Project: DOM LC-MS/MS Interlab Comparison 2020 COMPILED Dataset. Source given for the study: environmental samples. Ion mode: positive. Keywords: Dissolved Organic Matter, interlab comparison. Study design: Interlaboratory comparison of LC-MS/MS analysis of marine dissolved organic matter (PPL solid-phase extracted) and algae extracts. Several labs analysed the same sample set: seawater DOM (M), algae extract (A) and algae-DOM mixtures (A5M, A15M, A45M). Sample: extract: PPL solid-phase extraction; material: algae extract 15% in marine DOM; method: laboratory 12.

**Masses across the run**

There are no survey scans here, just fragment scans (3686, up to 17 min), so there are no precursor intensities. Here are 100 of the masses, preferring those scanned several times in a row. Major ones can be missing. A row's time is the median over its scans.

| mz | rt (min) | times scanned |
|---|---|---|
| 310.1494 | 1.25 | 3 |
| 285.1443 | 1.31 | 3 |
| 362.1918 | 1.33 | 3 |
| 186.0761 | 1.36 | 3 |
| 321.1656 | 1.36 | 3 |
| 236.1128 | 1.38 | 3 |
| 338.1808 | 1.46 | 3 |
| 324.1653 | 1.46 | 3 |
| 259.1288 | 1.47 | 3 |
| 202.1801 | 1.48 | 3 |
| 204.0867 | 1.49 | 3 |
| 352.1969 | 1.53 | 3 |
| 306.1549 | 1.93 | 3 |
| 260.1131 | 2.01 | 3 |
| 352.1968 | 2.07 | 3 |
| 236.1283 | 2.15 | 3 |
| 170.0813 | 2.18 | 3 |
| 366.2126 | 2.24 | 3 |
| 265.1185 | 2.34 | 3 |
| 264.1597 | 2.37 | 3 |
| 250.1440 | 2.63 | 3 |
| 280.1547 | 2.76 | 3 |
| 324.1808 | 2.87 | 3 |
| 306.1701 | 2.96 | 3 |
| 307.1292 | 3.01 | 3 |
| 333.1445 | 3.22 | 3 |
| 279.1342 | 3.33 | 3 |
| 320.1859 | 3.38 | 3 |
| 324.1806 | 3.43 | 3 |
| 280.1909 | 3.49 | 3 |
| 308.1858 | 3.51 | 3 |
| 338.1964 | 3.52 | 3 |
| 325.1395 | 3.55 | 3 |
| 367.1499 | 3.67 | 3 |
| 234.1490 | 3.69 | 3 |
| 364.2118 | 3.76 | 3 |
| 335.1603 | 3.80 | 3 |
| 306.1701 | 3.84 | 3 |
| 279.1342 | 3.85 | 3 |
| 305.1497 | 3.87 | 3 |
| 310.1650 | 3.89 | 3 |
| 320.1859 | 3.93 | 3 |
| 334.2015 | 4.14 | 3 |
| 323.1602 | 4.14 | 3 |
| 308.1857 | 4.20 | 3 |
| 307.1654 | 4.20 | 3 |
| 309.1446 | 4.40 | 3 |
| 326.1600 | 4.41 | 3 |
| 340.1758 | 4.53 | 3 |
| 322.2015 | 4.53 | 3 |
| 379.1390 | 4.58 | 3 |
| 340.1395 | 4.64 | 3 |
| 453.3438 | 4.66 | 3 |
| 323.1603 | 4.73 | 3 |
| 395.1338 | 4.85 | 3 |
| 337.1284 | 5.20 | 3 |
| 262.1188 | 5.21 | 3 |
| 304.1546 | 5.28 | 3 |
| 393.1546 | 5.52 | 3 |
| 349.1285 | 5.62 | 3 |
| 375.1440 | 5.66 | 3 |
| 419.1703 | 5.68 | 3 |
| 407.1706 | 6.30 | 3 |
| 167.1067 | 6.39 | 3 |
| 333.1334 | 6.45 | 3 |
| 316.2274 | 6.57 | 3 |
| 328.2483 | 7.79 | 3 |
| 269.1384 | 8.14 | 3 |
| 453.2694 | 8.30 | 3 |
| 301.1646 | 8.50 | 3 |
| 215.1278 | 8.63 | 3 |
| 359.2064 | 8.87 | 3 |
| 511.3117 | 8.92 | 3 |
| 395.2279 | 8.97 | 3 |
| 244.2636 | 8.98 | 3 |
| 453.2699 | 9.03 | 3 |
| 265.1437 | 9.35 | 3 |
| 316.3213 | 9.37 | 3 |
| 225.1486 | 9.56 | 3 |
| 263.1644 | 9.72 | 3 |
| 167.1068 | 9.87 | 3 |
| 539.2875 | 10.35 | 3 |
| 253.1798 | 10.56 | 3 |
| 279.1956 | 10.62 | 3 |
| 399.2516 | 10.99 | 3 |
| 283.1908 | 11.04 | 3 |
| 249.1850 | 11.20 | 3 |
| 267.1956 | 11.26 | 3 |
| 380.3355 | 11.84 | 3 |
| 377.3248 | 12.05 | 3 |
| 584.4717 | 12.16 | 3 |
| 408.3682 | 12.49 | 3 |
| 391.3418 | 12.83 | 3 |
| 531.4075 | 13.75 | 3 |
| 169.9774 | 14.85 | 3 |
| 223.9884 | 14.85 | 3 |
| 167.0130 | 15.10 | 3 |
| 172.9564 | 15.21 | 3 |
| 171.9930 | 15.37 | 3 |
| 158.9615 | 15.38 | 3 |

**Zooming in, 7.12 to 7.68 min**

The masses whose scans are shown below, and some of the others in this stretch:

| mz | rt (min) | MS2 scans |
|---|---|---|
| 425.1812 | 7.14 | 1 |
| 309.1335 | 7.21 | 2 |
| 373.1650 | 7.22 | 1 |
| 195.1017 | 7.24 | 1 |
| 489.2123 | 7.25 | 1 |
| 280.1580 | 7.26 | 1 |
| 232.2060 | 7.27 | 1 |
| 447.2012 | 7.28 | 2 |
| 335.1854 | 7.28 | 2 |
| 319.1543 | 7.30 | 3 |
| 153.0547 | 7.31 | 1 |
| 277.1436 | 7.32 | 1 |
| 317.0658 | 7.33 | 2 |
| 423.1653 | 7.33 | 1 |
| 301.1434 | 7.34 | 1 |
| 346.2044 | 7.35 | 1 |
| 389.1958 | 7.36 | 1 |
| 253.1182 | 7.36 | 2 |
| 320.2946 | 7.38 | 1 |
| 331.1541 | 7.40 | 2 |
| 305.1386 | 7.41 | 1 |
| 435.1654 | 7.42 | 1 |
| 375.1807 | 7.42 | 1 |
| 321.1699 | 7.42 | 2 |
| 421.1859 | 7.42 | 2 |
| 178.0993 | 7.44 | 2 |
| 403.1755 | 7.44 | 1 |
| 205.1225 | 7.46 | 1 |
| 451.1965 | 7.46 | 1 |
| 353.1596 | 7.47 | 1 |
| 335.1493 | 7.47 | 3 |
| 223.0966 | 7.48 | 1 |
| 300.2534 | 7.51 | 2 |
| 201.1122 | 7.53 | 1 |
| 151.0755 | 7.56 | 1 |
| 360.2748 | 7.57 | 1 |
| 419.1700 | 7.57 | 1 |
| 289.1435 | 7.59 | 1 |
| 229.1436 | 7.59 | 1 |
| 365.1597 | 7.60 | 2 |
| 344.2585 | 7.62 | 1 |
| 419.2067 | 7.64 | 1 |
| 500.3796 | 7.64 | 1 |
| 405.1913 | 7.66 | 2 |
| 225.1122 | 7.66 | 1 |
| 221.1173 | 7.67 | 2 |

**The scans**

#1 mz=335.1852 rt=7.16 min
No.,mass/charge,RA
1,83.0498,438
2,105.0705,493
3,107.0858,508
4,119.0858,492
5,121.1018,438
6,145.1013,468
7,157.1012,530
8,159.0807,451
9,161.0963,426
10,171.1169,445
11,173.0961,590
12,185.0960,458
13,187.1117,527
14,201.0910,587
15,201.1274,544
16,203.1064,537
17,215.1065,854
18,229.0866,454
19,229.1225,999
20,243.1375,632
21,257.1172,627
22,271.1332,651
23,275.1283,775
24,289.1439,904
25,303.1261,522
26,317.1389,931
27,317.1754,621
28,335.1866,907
The ion is C19H27O5+. (p = 0.99).
Peaks:
  83.0498 C5H7O+
  105.0705 C8H9+
  107.0858 C8H11+
  119.0858 C9H11+
  145.1013 C11H13+
  157.1012 C12H13+
  159.0807 C11H11O+
  161.0963 C11H13O+
  171.1169 C13H15+
  173.0961 C12H13O+
  185.0960 C13H13O+
  187.1117 C13H15O+
  201.0910 C13H13O2+
  201.1274 C14H17O+
  203.1064 C13H15O2+
  215.1065 C14H15O2+
  229.1225 C15H17O2+
  257.1172 C16H17O3+
  271.1332 C17H19O3+
  275.1283 C16H19O4+
  289.1439 C17H21O4+
  317.1754 C19H25O4+
  335.1866 precursor

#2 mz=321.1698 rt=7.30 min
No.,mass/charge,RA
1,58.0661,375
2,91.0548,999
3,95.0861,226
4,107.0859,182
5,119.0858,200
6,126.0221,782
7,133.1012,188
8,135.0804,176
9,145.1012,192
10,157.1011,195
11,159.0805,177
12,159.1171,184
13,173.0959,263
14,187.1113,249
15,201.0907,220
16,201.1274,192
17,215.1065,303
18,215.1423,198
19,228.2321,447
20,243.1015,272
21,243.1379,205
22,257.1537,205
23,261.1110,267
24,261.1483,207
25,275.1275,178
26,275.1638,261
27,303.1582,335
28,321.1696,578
Ion C18H25O5+, likely [M+H]+ of C18H24O5; structure open. (p = 0.94).
Peaks:
  91.0548 C7H7+
  95.0861 C7H11+
  107.0859 C8H11+
  119.0858 C9H11+
  135.0804 C9H11O+
  145.1012 C11H13+
  157.1011 C12H13+
  159.0805 C11H11O+
  159.1171 C12H15+
  173.0959 C12H13O+
  201.1274 C14H17O+
  215.1065 C14H15O2+
  243.1015 C15H15O3+
  243.1379 C16H19O2+
  257.1537 C17H21O2+
  261.1483 C16H21O3+
  321.1696 precursor

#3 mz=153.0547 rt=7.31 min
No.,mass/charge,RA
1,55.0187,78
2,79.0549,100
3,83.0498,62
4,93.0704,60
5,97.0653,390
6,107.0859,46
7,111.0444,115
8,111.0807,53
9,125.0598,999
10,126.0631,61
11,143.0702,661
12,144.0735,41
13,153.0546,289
The ion is C8H9O3+. (p = 1.00).
Peaks:
  55.0187 C3H3O+
  79.0549 C6H7+
  83.0498 C5H7O+
  97.0653 C6H9O+
  111.0444 C6H7O2+
  125.0598 C7H9O2+
  153.0546 precursor

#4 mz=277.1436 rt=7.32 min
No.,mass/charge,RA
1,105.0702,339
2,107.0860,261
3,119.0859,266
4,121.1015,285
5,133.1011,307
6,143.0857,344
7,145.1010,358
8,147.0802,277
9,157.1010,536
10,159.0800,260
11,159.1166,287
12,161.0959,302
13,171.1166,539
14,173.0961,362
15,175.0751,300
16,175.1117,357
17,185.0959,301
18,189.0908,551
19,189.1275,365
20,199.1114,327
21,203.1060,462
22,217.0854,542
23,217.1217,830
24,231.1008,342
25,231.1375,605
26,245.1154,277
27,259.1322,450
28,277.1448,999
The ion is C16H21O4+. (p = 1.00).
Peaks:
  105.0702 C8H9+
  107.0860 C8H11+
  119.0859 C9H11+
  143.0857 C11H11+
  145.1010 C11H13+
  147.0802 C10H11O+
  157.1010 C12H13+
  159.0800 C11H11O+
  159.1166 C12H15+
  161.0959 C11H13O+
  171.1166 C13H15+
  173.0961 C12H13O+
  175.0751 C11H11O2+
  175.1117 C12H15O+
  185.0959 C13H13O+
  189.0908 C12H13O2+
  189.1275 C13H17O+
  277.1448 precursor

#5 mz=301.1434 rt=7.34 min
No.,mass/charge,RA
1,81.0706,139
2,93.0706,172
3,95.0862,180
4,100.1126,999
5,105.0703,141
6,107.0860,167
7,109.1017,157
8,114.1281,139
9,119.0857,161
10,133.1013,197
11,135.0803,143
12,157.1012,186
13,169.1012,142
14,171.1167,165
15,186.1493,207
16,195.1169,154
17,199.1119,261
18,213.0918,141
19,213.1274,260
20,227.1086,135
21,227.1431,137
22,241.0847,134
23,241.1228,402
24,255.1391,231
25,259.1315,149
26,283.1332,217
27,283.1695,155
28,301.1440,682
The ion is C18H21O4+. (p = 0.96).
Peaks:
  81.0706 C6H9+
  93.0706 C7H9+
  95.0862 C7H11+
  105.0703 C8H9+
  107.0860 C8H11+
  109.1017 C8H13+
  119.0857 C9H11+
  135.0803 C9H11O+
  157.1012 C12H13+
  169.1012 C13H13+
  171.1167 C13H15+
  195.1169 C15H15+
  199.1119 C14H15O+
  213.0918 C14H13O2+
  213.1274 C15H17O+
  227.1431 C16H19O+
  241.1228 C16H17O2+
  255.1391 C17H19O2+
  283.1332 C18H19O3+
  301.1440 precursor

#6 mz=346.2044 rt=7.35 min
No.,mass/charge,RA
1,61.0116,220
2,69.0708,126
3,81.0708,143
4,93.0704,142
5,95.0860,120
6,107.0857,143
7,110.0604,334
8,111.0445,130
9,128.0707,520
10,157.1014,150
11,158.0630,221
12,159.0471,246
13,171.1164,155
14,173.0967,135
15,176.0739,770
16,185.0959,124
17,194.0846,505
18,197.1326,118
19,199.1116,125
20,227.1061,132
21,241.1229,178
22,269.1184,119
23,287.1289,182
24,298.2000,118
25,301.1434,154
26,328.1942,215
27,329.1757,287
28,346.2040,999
Ion formula probably C17H32NO4S+. (p = 0.56).
Peaks:
  61.0116 C2H5S+
  69.0708 C5H9+
  81.0708 C6H9+
  93.0704 C7H9+
  95.0860 C7H11+
  107.0857 C8H11+
  110.0604 C6H8NO+
  111.0445 C6H7O2+
  128.0707 C6H10NO2+
  157.1014 C12H13+
  158.0630 C7H12NOS+
  159.0471 C7H11O2S+
  171.1164 C13H15+
  173.0967 C12H13O+
  176.0739 C7H14NO2S+
  185.0959 C13H13O+
  194.0846 C7H16NO3S+
  197.1326 C15H17+
  199.1116 C14H15O+
  328.1942 C17H30NO3S+
  346.2040 precursor

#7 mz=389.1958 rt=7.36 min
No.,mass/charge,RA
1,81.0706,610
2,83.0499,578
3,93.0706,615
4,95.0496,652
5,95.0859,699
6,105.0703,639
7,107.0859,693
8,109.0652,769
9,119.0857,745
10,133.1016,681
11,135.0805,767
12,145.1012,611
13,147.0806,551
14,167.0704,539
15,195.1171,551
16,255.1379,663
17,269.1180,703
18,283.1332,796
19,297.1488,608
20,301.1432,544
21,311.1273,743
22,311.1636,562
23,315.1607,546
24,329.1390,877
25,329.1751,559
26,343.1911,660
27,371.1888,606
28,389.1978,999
The ion is C22H29O6+. (p = 1.00).
Peaks:
  81.0706 C6H9+
  83.0499 C5H7O+
  93.0706 C7H9+
  95.0496 C6H7O+
  95.0859 C7H11+
  105.0703 C8H9+
  107.0859 C8H11+
  109.0652 C7H9O+
  119.0857 C9H11+
  135.0805 C9H11O+
  145.1012 C11H13+
  147.0806 C10H11O+
  167.0704 C9H11O3+
  195.1171 C15H15+
  255.1379 C17H19O2+
  269.1180 C17H17O3+
  283.1332 C18H19O3+
  297.1488 C19H21O3+
  301.1432 C18H21O4+
  315.1607 C19H23O4+
  329.1390 C19H21O5+
  329.1751 C20H25O4+
  343.1911 C21H27O4+
  389.1978 precursor

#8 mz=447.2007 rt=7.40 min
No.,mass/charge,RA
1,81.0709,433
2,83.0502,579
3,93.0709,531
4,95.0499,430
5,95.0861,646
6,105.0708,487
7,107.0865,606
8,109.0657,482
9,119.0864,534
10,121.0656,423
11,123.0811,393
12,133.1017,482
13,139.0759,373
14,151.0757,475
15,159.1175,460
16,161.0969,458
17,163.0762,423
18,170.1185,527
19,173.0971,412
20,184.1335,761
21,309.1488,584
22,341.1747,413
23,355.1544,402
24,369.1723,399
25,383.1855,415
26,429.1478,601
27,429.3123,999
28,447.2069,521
The ion is C24H31O8+. A better scan would help confirm this. (p = 0.96).
Peaks:
  81.0709 C6H9+
  83.0502 C5H7O+
  93.0709 C7H9+
  95.0499 C6H7O+
  95.0861 C7H11+
  105.0708 C8H9+
  107.0865 C8H11+
  109.0657 C7H9O+
  119.0864 C9H11+
  121.0656 C8H9O+
  139.0759 C8H11O2+
  151.0757 C9H11O2+
  159.1175 C12H15+
  161.0969 C11H13O+
  163.0762 C10H11O2+
  173.0971 C12H13O+
  309.1488 C20H21O3+
  341.1747 C21H25O4+
  355.1544 C21H23O5+
  369.1723 C22H25O5+
  383.1855 C23H27O5+
  447.2069 precursor

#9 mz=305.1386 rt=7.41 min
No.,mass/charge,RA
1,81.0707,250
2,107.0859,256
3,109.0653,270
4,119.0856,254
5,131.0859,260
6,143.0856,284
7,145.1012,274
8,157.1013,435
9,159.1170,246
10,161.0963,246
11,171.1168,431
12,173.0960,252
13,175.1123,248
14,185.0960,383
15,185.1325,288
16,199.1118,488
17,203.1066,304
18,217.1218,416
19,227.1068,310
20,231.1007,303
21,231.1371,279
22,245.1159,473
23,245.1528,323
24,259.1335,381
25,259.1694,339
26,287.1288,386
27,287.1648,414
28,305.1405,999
The ion is C17H21O5+. (p = 1.00).
Peaks:
  81.0707 C6H9+
  107.0859 C8H11+
  109.0653 C7H9O+
  119.0856 C9H11+
  131.0859 C10H11+
  143.0856 C11H11+
  145.1012 C11H13+
  157.1013 C12H13+
  159.1170 C12H15+
  161.0963 C11H13O+
  171.1168 C13H15+
  173.0960 C12H13O+
  175.1123 C12H15O+
  185.0960 C13H13O+
  185.1325 C14H17+
  199.1118 C14H15O+
  203.1066 C13H15O2+
  227.1068 C15H15O2+
  259.1335 C16H19O3+
  287.1288 C17H19O4+
  305.1405 precursor

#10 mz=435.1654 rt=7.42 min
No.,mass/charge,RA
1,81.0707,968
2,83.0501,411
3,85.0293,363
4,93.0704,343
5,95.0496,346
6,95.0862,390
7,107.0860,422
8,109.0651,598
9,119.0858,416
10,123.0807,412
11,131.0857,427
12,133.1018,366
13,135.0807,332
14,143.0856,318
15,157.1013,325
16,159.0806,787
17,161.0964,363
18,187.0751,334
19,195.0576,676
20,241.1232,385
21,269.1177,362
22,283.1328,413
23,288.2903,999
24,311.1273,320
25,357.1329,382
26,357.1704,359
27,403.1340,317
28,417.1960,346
Ion C22H27O9+, likely [M+H]+ of C22H26O9; structure open. (p = 0.92).
Peaks:
  81.0707 C6H9+
  83.0501 C5H7O+
  85.0293 C4H5O2+
  93.0704 C7H9+
  95.0496 C6H7O+
  95.0862 C7H11+
  107.0860 C8H11+
  109.0651 C7H9O+
  119.0858 C9H11+
  131.0857 C10H11+
  135.0807 C9H11O+
  143.0856 C11H11+
  157.1013 C12H13+
  159.0806 C11H11O+
  161.0964 C11H13O+
  187.0751 C12H11O2+
  241.1232 C16H17O2+
  269.1177 C17H17O3+
  283.1328 C18H19O3+
  357.1704 C21H25O5+

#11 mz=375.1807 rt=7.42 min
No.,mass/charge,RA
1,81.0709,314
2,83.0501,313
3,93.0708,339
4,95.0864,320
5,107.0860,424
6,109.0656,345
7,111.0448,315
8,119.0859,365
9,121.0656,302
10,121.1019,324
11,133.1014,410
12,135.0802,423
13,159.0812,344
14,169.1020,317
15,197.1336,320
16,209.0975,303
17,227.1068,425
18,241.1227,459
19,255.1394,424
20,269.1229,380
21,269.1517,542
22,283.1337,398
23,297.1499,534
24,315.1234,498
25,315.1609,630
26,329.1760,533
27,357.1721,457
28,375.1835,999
Ion C21H27O6+, likely [M+H]+ of C21H26O6; structure open. (p = 0.91).
Peaks:
  81.0709 C6H9+
  83.0501 C5H7O+
  93.0708 C7H9+
  95.0864 C7H11+
  107.0860 C8H11+
  109.0656 C7H9O+
  111.0448 C6H7O2+
  119.0859 C9H11+
  121.0656 C8H9O+
  135.0802 C9H11O+
  159.0812 C11H11O+
  169.1020 C13H13+
  197.1336 C15H17+
  209.0975 C15H13O+
  227.1068 C15H15O2+
  241.1227 C16H17O2+
  255.1394 C17H19O2+
  283.1337 C18H19O3+
  297.1499 C19H21O3+
  315.1234 C18H19O5+
  315.1609 C19H23O4+
  329.1760 C20H25O4+
  357.1721 C21H25O5+
  375.1835 precursor

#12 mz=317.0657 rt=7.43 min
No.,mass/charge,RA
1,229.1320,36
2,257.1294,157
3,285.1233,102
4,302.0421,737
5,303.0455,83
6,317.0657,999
The ion is C16H13O7+. A better scan would help confirm this. (p = 0.97).
Peaks:
  302.0421 C15H10O7+•
  317.0657 precursor

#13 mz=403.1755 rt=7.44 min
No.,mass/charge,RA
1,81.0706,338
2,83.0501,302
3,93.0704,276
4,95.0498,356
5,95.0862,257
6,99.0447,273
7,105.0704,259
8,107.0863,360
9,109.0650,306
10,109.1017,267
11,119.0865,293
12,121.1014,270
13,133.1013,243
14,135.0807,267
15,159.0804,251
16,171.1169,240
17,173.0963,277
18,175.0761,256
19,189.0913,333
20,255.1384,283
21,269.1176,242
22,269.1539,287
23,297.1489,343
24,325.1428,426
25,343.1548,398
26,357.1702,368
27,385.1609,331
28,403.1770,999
Ion C22H27O7+, likely [M+H]+ of C22H26O7; structure open. (p = 0.86).
Peaks:
  81.0706 C6H9+
  83.0501 C5H7O+
  93.0704 C7H9+
  95.0498 C6H7O+
  95.0862 C7H11+
  99.0447 C5H7O2+
  105.0704 C8H9+
  107.0863 C8H11+
  109.0650 C7H9O+
  109.1017 C8H13+
  119.0865 C9H11+
  135.0807 C9H11O+
  159.0804 C11H11O+
  171.1169 C13H15+
  173.0963 C12H13O+
  175.0761 C11H11O2+
  189.0913 C12H13O2+
  255.1384 C17H19O2+
  269.1176 C17H17O3+
  269.1539 C18H21O2+
  297.1489 C19H21O3+
  343.1548 C20H23O5+
  357.1702 C21H25O5+
  403.1770 precursor

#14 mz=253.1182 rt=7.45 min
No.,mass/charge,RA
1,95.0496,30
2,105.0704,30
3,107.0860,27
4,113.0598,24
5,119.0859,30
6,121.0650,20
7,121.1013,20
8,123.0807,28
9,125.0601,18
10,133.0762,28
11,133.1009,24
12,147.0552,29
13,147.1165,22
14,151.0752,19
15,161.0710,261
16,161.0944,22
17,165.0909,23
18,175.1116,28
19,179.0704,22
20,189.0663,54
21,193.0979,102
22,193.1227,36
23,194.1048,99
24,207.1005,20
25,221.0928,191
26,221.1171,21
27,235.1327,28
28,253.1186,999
Ion C12H17N2O4+, likely [M+H]+ of C12H16N2O4; structure open. (p = 0.95).
Peaks:
  95.0496 C6H7O+
  105.0704 C8H9+
  107.0860 C8H11+
  113.0598 C6H9O2+
  119.0859 C9H11+
  121.0650 C8H9O+
  125.0601 C7H9O2+
  133.0762 C8H9N2+
  147.0552 C8H7N2O+
  147.1165 C11H15+
  151.0752 C9H11O2+
  161.0710 C9H9N2O+
  165.0909 C10H13O2+
  179.0704 C10H11O3+
  189.0663 C10H9N2O2+
  193.0979 C10H13N2O2+
  194.1048 C10H14N2O2+•
  221.0928 C11H13N2O3+
  253.1186 precursor

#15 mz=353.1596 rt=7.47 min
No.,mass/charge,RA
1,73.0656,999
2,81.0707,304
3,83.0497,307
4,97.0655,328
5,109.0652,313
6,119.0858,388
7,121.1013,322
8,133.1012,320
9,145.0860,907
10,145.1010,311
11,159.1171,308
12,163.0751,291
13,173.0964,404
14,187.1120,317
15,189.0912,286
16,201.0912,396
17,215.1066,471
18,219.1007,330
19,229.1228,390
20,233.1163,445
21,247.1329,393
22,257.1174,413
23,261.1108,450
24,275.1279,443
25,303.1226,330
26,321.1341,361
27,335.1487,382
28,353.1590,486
Ion C18H25O7+, likely [M+H]+ of C18H24O7; structure open. (p = 0.83).
Peaks:
  73.0656 C4H9O+
  81.0707 C6H9+
  83.0497 C5H7O+
  97.0655 C6H9O+
  109.0652 C7H9O+
  119.0858 C9H11+
  145.0860 C7H13O3+
  145.1010 C11H13+
  159.1171 C12H15+
  163.0751 C10H11O2+
  173.0964 C12H13O+
  187.1120 C13H15O+
  189.0912 C12H13O2+
  201.0912 C13H13O2+
  215.1066 C14H15O2+
  229.1228 C15H17O2+
  247.1329 C15H19O3+
  257.1174 C16H17O3+
  275.1279 C16H19O4+
  303.1226 C17H19O5+
  321.1341 C17H21O6+
  335.1487 C18H23O6+
  353.1590 precursor

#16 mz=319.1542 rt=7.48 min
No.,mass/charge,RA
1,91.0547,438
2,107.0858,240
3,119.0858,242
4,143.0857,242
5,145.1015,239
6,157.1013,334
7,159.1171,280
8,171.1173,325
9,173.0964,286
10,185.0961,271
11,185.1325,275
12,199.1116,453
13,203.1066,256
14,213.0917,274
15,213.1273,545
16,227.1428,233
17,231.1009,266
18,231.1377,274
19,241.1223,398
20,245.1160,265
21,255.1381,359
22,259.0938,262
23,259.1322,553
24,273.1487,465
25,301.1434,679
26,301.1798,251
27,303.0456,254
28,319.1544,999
The ion is C18H23O5+. (p = 1.00).
Peaks:
  91.0547 C7H7+
  107.0858 C8H11+
  119.0858 C9H11+
  143.0857 C11H11+
  145.1015 C11H13+
  157.1013 C12H13+
  159.1171 C12H15+
  171.1173 C13H15+
  173.0964 C12H13O+
  185.0961 C13H13O+
  185.1325 C14H17+
  199.1116 C14H15O+
  203.1066 C13H15O2+
  213.0917 C14H13O2+
  213.1273 C15H17O+
  227.1428 C16H19O+
  241.1223 C16H17O2+
  255.1381 C17H19O2+
  273.1487 C17H21O3+
  301.1434 C18H21O4+
  319.1544 precursor

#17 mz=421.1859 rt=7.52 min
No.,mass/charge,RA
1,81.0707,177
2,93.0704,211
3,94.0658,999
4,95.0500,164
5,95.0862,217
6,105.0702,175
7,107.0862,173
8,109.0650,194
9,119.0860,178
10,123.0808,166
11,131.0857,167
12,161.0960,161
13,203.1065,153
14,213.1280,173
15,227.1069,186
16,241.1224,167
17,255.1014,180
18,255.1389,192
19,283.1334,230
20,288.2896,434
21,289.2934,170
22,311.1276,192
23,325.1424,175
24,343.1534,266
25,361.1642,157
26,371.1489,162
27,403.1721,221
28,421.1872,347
Ion C22H29O8+, likely [M+H]+ of C22H28O8; structure open. (p = 0.91).
Peaks:
  81.0707 C6H9+
  93.0704 C7H9+
  95.0500 C6H7O+
  95.0862 C7H11+
  105.0702 C8H9+
  107.0862 C8H11+
  109.0650 C7H9O+
  119.0860 C9H11+
  131.0857 C10H11+
  161.0960 C11H13O+
  203.1065 C13H15O2+
  213.1280 C15H17O+
  227.1069 C15H15O2+
  241.1224 C16H17O2+
  255.1014 C16H15O3+
  255.1389 C17H19O2+
  283.1334 C18H19O3+
  311.1276 C19H19O4+
  371.1489 C21H23O6+
  421.1872 precursor

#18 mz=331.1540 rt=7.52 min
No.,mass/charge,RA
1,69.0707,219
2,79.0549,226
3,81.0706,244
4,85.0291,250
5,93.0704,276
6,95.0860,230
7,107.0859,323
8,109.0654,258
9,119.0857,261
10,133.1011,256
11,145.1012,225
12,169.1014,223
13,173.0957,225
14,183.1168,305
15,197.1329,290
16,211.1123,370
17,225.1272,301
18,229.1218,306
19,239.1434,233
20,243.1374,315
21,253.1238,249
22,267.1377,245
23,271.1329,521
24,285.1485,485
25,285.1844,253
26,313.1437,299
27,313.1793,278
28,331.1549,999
The ion is C19H23O5+. (p = 1.00).
Peaks:
  69.0707 C5H9+
  79.0549 C6H7+
  81.0706 C6H9+
  85.0291 C4H5O2+
  93.0704 C7H9+
  95.0860 C7H11+
  107.0859 C8H11+
  109.0654 C7H9O+
  119.0857 C9H11+
  145.1012 C11H13+
  169.1014 C13H13+
  173.0957 C12H13O+
  183.1168 C14H15+
  197.1329 C15H17+
  211.1123 C15H15O+
  225.1272 C16H17O+
  239.1434 C17H19O+
  253.1238 C17H17O2+
  271.1329 C17H19O3+
  285.1485 C18H21O3+
  313.1437 C19H21O4+
  331.1549 precursor

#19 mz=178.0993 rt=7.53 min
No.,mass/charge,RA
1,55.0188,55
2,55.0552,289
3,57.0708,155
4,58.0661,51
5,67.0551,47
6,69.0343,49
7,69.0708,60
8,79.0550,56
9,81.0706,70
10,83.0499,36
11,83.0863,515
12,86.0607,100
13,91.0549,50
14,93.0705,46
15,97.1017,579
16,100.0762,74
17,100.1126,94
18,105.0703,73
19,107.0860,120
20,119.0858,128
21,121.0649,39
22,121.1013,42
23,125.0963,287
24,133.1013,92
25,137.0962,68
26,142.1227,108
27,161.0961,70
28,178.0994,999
Ion C8H17ClNO+, likely [M+H]+ of C8H16ClNO; structure open. (p = 0.86).
Peaks:
  55.0188 C3H3O+
  55.0552 C4H7+
  57.0708 C4H9+
  58.0661 C3H8N+
  67.0551 C5H7+
  69.0343 C4H5O+
  69.0708 C5H9+
  79.0550 C6H7+
  81.0706 C6H9+
  83.0499 C5H7O+
  83.0863 C6H11+
  86.0607 C4H8NO+
  93.0705 C7H9+
  97.1017 C7H13+
  100.0762 C5H10NO+
  100.1126 C6H14N+
  142.1227 C8H16NO+
  178.0994 precursor
Chance of each structure for C8H16ClNO [M+H]+:
  8-chlorooctanamide, NC(=O)CCCCCCCCl: 0.34
  3-chlorooctanamide, CCCCCC(Cl)CC(N)=O: 0.06
  none of these: 0.60

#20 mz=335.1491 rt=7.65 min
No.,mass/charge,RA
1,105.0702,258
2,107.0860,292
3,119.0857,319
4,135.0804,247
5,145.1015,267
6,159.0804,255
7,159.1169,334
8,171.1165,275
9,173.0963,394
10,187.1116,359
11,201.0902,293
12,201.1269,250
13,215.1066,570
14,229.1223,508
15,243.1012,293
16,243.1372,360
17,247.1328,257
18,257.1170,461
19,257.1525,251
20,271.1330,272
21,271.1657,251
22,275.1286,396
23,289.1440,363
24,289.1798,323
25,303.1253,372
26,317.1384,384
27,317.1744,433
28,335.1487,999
The ion is C18H23O6+. (p = 0.98).
Peaks:
  105.0702 C8H9+
  107.0860 C8H11+
  119.0857 C9H11+
  135.0804 C9H11O+
  145.1015 C11H13+
  159.0804 C11H11O+
  159.1169 C12H15+
  171.1165 C13H15+
  173.0963 C12H13O+
  187.1116 C13H15O+
  215.1066 C14H15O2+
  229.1223 C15H17O2+
  247.1328 C15H19O3+
  257.1170 C16H17O3+
  271.1330 C17H19O3+
  275.1286 C16H19O4+
  289.1440 C17H21O4+
  317.1384 C18H21O5+
  335.1487 precursor

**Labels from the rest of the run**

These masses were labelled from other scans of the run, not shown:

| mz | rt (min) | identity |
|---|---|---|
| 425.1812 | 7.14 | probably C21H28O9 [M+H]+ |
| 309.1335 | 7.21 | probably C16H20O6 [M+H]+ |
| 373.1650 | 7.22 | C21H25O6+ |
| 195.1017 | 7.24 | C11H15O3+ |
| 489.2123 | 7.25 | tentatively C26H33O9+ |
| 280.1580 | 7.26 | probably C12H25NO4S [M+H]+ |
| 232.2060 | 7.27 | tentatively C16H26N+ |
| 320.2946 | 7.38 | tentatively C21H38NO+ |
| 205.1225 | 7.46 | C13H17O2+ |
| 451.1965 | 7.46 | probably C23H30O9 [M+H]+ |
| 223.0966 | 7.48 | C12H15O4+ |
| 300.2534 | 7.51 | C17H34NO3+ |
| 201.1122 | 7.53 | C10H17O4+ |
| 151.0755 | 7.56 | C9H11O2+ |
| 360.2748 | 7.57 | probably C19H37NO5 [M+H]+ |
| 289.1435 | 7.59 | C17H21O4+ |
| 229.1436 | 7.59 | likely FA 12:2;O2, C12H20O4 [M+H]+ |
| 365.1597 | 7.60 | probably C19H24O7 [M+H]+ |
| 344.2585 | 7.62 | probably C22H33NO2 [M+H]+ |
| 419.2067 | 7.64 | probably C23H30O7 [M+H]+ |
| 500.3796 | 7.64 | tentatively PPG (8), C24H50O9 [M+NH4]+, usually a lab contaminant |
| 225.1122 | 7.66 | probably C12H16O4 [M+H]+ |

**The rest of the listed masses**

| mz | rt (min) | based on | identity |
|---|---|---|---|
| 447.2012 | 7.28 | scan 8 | probably C24H31O8+ |
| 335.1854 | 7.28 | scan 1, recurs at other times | C19H27O5+ (perhaps background, or a peak's tail) |
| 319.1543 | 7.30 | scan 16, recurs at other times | C18H23O5+ (perhaps background, or a peak's tail) |
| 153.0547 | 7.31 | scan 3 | C8H9O3+ |
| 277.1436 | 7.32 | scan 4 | C16H21O4+ |
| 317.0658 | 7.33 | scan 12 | probably C16H13O7+ |
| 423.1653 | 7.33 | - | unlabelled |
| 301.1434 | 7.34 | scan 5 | C18H21O4+ |
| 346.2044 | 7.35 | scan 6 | tentatively C17H32NO4S+ |
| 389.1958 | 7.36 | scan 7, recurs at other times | C22H29O6+ (perhaps background, or a peak's tail) |
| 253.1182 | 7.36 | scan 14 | probably C12H16N2O4 [M+H]+ |
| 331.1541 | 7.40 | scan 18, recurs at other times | C19H23O5+ (perhaps background, or a peak's tail) |
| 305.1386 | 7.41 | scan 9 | C17H21O5+ |
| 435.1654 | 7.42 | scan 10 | probably C22H26O9 [M+H]+ |
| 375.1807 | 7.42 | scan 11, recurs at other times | probably C21H26O6 [M+H]+ (perhaps background, or a peak's tail) |
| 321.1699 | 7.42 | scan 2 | probably C18H24O5 [M+H]+ |
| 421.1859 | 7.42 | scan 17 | probably C22H28O8 [M+H]+ |
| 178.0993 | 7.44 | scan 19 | probably C8H16ClNO [M+H]+ |
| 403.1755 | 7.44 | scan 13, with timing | probably [M+H-H2O]+ of the molecule that gives 421.1859 (C22H28O8) |
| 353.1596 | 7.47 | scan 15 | probably C18H24O7 [M+H]+ |
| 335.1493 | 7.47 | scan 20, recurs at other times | C18H23O6+ (perhaps background, or a peak's tail) |
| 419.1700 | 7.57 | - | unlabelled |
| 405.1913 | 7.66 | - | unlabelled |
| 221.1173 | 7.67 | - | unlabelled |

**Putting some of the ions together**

- At 7.42 min, 2 masses probably come from one molecule, C22H28O8: 421.1859 [M+H]+ and 403.1755 [M+H-H2O]+.